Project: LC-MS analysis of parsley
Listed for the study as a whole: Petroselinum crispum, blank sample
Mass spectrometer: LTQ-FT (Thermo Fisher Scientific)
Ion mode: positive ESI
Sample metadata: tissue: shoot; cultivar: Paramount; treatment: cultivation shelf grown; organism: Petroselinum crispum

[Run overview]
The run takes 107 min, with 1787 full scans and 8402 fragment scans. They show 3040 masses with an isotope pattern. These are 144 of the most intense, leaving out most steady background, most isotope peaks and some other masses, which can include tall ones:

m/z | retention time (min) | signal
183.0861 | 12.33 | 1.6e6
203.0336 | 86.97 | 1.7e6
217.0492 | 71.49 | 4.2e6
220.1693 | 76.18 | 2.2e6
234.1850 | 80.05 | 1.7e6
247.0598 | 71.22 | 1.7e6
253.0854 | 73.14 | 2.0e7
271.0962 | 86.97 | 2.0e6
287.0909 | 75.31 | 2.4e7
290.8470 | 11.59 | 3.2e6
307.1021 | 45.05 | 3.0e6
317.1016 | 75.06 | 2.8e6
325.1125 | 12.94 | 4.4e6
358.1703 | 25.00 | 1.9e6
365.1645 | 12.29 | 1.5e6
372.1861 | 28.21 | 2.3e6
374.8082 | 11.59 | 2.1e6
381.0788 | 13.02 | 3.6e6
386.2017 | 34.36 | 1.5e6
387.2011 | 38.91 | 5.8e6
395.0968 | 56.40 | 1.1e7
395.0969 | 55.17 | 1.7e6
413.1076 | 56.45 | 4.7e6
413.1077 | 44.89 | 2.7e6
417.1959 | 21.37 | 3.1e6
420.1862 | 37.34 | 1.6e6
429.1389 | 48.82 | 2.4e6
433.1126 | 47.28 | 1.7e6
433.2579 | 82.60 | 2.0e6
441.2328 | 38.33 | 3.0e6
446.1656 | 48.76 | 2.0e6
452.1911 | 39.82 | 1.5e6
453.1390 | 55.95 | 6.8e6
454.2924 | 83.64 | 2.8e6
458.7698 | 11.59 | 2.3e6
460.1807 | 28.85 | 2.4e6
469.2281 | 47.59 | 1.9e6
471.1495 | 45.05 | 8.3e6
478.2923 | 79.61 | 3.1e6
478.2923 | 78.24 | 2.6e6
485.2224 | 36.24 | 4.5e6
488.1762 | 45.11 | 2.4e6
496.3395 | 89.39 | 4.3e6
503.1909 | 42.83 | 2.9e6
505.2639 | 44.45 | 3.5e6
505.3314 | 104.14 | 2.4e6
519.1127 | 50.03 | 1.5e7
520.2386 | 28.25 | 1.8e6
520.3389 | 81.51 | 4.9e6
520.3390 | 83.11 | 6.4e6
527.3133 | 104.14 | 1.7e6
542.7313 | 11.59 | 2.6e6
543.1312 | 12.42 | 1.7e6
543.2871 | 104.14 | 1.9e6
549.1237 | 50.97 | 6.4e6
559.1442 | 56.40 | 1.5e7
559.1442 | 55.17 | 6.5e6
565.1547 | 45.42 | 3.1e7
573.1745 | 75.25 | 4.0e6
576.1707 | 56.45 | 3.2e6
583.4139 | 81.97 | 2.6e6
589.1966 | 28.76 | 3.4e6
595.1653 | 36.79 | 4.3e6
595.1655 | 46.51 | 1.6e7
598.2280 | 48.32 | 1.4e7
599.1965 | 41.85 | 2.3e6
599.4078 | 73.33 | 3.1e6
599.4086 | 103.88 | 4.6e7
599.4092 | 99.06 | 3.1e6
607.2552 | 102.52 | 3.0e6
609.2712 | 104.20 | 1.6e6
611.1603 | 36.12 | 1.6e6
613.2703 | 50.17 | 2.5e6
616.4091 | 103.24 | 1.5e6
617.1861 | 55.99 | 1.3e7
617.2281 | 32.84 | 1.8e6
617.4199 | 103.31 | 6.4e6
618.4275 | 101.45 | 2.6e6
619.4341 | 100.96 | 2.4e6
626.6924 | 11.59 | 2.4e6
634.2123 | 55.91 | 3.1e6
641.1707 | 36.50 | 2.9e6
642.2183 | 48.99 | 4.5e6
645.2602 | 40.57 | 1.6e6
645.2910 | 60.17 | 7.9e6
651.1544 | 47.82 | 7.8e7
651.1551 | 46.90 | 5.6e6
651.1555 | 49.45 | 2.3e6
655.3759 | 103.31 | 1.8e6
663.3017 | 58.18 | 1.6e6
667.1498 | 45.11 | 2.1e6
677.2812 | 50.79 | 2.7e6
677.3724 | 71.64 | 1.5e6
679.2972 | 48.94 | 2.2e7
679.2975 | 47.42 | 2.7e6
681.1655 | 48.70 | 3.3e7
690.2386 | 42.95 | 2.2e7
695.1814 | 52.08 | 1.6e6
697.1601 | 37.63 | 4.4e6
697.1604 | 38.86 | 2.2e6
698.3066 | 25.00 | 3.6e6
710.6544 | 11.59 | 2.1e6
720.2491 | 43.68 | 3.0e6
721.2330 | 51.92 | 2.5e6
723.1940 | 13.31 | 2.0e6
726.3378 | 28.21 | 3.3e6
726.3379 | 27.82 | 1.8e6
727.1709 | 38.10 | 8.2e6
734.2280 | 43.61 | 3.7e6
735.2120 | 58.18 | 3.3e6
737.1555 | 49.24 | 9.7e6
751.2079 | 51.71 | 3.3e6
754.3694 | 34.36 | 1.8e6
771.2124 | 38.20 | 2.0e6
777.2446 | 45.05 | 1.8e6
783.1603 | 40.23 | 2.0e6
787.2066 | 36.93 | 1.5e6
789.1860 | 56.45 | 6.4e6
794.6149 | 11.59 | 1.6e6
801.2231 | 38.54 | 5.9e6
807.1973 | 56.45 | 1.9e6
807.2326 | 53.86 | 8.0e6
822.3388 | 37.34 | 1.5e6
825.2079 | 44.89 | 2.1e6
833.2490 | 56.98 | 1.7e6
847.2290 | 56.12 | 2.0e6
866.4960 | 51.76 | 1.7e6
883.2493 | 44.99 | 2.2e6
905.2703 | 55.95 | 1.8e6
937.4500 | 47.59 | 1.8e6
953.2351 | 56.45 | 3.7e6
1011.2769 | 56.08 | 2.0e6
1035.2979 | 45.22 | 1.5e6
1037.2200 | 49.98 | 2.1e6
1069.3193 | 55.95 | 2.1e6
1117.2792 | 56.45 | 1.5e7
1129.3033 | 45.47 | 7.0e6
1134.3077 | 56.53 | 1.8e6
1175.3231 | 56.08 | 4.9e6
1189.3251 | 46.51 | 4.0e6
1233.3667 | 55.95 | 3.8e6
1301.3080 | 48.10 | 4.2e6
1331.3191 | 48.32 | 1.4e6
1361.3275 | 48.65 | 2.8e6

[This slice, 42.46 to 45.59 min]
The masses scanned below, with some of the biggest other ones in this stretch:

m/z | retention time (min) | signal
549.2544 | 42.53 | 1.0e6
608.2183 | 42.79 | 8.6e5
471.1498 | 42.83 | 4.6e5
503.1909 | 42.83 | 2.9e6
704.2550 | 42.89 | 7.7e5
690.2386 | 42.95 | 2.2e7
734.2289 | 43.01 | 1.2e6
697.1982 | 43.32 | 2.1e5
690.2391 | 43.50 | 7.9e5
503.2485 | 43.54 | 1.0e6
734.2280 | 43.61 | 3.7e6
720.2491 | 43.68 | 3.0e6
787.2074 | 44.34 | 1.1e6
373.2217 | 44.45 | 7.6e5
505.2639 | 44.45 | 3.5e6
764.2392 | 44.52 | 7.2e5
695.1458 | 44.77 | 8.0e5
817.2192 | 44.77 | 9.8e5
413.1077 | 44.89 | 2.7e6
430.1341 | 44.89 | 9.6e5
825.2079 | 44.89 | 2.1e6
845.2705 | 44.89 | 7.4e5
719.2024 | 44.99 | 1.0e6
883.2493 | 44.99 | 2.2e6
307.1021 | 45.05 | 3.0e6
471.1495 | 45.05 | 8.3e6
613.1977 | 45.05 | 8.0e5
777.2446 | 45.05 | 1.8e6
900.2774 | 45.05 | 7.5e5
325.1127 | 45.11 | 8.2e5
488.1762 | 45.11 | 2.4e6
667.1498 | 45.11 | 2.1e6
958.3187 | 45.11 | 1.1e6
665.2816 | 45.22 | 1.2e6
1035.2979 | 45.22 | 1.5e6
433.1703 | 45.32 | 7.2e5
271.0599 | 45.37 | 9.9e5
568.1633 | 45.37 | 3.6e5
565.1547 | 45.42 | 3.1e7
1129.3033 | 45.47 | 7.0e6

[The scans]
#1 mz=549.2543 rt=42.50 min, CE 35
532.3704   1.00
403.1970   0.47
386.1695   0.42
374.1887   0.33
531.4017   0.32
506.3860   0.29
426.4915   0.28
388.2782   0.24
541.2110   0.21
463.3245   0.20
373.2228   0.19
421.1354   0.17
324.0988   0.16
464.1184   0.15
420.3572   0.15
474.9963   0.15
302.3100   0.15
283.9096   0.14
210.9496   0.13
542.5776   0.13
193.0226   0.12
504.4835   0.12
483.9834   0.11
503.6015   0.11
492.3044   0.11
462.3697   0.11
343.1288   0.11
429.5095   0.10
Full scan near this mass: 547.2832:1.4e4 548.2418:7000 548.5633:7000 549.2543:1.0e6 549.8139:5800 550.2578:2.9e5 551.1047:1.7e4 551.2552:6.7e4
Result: Losses from the precursor: C6H10O4 to 403.1970, C6H8O6 to 373.2228.

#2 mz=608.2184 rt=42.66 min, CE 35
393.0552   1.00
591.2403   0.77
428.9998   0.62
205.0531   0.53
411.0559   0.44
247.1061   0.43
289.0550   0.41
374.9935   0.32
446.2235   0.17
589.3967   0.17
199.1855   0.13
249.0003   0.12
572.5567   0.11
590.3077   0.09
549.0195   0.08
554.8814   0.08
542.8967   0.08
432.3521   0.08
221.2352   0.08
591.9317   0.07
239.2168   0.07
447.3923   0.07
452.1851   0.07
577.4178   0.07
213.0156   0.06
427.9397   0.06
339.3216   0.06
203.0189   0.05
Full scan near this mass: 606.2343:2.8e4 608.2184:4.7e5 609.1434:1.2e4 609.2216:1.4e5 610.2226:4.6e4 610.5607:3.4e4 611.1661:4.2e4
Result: Ion formula probably C25H38NO16+.

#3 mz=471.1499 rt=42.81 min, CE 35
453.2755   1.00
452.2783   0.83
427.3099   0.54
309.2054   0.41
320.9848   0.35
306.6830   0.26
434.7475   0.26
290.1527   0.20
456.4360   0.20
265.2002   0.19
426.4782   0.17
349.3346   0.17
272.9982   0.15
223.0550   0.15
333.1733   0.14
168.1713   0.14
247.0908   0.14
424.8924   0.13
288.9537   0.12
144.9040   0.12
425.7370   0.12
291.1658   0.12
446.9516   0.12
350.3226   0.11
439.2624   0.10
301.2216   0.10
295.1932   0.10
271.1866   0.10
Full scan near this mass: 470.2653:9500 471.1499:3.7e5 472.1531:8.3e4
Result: Ion formula probably C21H27O12+. Some main peaks are unassigned, so the spectrum may be mixed.

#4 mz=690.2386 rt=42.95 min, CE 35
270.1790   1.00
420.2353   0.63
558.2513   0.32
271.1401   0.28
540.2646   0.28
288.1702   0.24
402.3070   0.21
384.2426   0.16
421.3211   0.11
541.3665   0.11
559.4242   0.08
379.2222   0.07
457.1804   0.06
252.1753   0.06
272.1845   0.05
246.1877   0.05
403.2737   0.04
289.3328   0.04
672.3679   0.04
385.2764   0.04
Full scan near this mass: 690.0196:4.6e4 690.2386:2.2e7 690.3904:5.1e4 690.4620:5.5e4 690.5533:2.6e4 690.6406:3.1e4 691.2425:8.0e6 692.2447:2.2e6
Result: Ion formula probably C33H41N5NaO6S2+. Confidence 0.57.
Peak assignments:
m/z 288.1702 C16H22N3O2+
m/z 271.1401 C11H19N4O4+
m/z 270.1790 C11H25N3NaO3+
Ranked candidates for C33H41N5O6S2 [M+Na]+:
Kynostatin-272, CSCC(NC(=O)COc1cccc2cnccc12)C(=O)NC(Cc1ccccc1)C(O)C(=O)N1CSCC1C(=O)NC(C)(C)C 0.45
something else 0.55

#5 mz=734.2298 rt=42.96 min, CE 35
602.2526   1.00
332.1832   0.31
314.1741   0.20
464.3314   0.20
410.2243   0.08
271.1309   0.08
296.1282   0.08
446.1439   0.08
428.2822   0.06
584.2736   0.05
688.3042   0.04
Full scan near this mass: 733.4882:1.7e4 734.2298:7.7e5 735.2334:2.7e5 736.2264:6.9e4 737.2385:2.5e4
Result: Candidate ion formulas, none certain: C26H46N3O17P2+, score 0.60. Top candidate: [M+H]+ of C26H45N3O17P2. If C26H46N3O17P2+: fragments: 332.1832 C12H31NO7P+, 271.1309 C10H24O6P+.

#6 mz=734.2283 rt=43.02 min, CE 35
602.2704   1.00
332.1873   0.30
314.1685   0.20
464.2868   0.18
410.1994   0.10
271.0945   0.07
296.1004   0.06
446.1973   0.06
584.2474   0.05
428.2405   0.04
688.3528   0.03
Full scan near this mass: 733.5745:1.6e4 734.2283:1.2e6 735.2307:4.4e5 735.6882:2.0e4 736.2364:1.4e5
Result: Candidate ion formulas, none certain: C26H46N3O17P2+, score 0.41.

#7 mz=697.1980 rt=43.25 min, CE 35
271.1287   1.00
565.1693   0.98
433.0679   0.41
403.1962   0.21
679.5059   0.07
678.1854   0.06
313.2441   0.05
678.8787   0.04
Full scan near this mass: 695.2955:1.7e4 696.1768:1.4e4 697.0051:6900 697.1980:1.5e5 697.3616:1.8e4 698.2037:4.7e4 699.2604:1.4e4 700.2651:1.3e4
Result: Ion formula probably C31H37O18+. A better scan would help confirm this. Some main peaks are unassigned, so the spectrum may be mixed.

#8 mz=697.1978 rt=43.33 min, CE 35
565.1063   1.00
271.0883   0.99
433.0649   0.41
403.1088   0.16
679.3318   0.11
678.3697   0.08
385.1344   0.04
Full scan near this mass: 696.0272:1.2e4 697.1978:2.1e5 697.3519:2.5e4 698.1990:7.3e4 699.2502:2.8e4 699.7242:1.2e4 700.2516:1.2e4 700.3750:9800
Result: Ion formula probably C31H37O18+. A better scan would help confirm this.

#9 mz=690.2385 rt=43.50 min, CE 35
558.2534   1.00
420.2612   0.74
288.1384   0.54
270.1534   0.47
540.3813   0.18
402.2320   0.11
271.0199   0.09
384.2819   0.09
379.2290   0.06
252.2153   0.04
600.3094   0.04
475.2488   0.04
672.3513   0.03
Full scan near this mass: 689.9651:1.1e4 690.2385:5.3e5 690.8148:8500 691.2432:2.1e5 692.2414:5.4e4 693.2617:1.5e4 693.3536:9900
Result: Tentatively Kynostatin-272, CSCC(NC(=O)COc1cccc2cnccc12)C(=O)NC(Cc1ccccc1)C(O)C(=O)N1CSCC1C(=O)NC(C)(C)C (C33H41N5O6S2, [M+Na]+). Confidence 0.51.

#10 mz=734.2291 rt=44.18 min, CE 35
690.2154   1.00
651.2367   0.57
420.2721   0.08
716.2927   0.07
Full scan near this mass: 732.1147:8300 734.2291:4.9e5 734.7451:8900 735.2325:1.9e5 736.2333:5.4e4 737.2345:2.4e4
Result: Candidate ion formulas, none certain: C35H44NO12S2+, score 0.60.

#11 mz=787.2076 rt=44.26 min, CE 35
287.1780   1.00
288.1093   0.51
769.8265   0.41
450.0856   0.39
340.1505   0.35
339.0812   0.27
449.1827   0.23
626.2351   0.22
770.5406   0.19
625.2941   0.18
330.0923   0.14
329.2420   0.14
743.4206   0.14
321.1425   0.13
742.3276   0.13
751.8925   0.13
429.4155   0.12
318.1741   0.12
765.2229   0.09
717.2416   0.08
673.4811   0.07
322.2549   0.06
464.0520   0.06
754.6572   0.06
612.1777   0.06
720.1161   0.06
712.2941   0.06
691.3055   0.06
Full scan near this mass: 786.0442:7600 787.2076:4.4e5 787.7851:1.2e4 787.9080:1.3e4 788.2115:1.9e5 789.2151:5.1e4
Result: Ion formula probably C37H39O19+.

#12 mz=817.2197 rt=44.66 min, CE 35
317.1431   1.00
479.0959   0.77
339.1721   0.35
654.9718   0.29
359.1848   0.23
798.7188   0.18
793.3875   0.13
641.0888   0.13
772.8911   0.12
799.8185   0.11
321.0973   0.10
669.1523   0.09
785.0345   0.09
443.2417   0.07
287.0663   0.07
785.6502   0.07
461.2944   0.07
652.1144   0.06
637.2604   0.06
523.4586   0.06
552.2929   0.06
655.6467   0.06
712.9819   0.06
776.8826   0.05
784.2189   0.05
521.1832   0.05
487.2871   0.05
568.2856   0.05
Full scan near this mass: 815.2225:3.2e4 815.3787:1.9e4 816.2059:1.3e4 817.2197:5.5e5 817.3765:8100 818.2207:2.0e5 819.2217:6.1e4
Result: Ion formula probably C38H41O20+. A better scan would help confirm this. Confidence 0.86.
Peak assignments:
m/z 479.0959 C25H19O10+
m/z 443.2417 C26H35O6+
m/z 359.1848 C21H27O5+
m/z 321.0973 C16H17O7+
m/z 317.1431 C11H25O10+

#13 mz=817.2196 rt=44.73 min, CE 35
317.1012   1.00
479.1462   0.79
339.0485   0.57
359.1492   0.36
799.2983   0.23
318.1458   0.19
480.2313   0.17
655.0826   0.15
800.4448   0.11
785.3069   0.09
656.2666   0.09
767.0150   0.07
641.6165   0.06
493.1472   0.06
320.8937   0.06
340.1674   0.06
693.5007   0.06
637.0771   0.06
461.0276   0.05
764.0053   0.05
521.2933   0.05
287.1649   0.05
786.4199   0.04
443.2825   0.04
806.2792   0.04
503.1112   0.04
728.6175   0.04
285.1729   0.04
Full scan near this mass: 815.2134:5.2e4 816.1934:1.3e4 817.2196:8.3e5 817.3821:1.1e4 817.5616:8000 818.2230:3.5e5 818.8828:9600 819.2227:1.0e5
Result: Ion formula probably C38H41O20+. A better scan would help confirm this. Confidence 0.86.
Peak assignments:
m/z 493.1472 C27H25O9+
m/z 480.2313 C32H32O4+•
m/z 359.1492 C20H23O6+
m/z 339.0485 C18H11O7+
m/z 318.1458 C18H22O5+•
m/z 317.1012 C17H17O6+
m/z 287.1649 C18H23O3+

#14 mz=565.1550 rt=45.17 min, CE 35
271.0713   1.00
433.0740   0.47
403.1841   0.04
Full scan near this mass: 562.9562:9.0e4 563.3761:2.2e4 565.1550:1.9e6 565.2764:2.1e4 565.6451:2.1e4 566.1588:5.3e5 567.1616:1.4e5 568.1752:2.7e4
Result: Ion formula probably C26H29O14+. A better scan would help confirm this. Some main peaks are unassigned, so the spectrum may be mixed.

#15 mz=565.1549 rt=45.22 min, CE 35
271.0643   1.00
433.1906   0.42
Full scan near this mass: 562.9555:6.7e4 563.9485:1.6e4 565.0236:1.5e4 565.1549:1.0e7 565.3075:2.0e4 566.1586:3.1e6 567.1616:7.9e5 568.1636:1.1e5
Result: Ion formula probably C26H29O14+. A better scan would help confirm this.

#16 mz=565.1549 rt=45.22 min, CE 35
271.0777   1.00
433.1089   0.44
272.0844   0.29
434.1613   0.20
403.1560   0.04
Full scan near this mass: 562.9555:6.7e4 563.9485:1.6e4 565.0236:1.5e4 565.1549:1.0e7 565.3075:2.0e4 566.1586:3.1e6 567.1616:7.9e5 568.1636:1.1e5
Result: The ion is C26H29O14+. A better scan would help confirm this.

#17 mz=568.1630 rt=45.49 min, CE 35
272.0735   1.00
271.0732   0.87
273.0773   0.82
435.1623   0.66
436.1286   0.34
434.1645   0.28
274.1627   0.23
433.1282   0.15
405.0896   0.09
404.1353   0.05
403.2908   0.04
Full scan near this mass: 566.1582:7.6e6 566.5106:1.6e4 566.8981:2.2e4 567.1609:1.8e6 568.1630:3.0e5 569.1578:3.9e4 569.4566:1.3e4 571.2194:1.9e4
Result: Candidate ion formulas, none certain: C29H30NO9S+, score 0.53. Top candidate: [M+H]+ of C29H29NO9S. If C29H30NO9S+: fragments: 435.1623 C26H27O4S+, 433.1282 C25H21O7+, 404.1353 C20H22NO8+, 274.1627 C17H24NS+, 272.0735 C15H14NO2S+.

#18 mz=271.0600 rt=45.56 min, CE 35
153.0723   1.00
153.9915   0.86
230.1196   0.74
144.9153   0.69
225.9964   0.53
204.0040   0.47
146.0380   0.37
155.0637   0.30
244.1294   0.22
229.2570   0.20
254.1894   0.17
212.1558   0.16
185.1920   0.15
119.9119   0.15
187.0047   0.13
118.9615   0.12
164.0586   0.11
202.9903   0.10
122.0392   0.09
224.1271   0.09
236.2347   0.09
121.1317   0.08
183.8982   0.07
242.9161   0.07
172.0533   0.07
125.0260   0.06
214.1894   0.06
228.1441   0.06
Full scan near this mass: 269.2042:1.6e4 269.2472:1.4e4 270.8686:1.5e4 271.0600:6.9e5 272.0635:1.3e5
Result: The ion is C15H11O5+. Possibly formed in the source. Some main peaks are unassigned, so the spectrum may be mixed.

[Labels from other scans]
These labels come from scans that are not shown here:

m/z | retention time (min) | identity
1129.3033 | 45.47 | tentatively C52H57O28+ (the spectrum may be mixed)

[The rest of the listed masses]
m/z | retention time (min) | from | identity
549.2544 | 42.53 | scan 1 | unknown
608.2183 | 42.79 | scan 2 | tentatively C25H38NO16+
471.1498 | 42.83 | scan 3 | tentatively C21H27O12+ (the spectrum may be mixed)
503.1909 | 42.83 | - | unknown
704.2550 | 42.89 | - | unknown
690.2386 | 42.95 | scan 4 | tentatively C33H41N5NaO6S2+
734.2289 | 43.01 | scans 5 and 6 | unknown
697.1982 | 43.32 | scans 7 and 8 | tentatively C31H37O18+ (the spectrum may be mixed)
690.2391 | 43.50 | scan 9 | tentatively Kynostatin-272, C33H41N5O6S2 [M+Na]+
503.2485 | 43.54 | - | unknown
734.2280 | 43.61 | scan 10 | unknown
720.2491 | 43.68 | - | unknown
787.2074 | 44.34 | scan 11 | tentatively C37H39O19+
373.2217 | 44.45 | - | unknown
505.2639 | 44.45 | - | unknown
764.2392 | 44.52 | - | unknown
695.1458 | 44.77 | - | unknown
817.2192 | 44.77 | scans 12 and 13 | tentatively C38H41O20+
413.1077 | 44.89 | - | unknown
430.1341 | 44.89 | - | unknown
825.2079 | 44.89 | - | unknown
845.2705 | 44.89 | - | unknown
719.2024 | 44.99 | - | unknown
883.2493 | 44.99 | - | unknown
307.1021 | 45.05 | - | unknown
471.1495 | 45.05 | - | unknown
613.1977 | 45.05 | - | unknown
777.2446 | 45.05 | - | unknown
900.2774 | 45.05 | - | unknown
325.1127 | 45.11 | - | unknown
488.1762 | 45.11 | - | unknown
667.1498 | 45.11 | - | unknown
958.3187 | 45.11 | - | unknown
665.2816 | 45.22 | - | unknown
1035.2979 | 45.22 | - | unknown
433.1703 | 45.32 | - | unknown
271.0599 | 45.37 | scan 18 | probably C15H11O5+ (the spectrum may be mixed)
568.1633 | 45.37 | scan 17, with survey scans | probably an isotope peak of 565.1547
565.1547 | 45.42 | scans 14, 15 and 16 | tentatively C26H29O14+ (the spectrum may be mixed)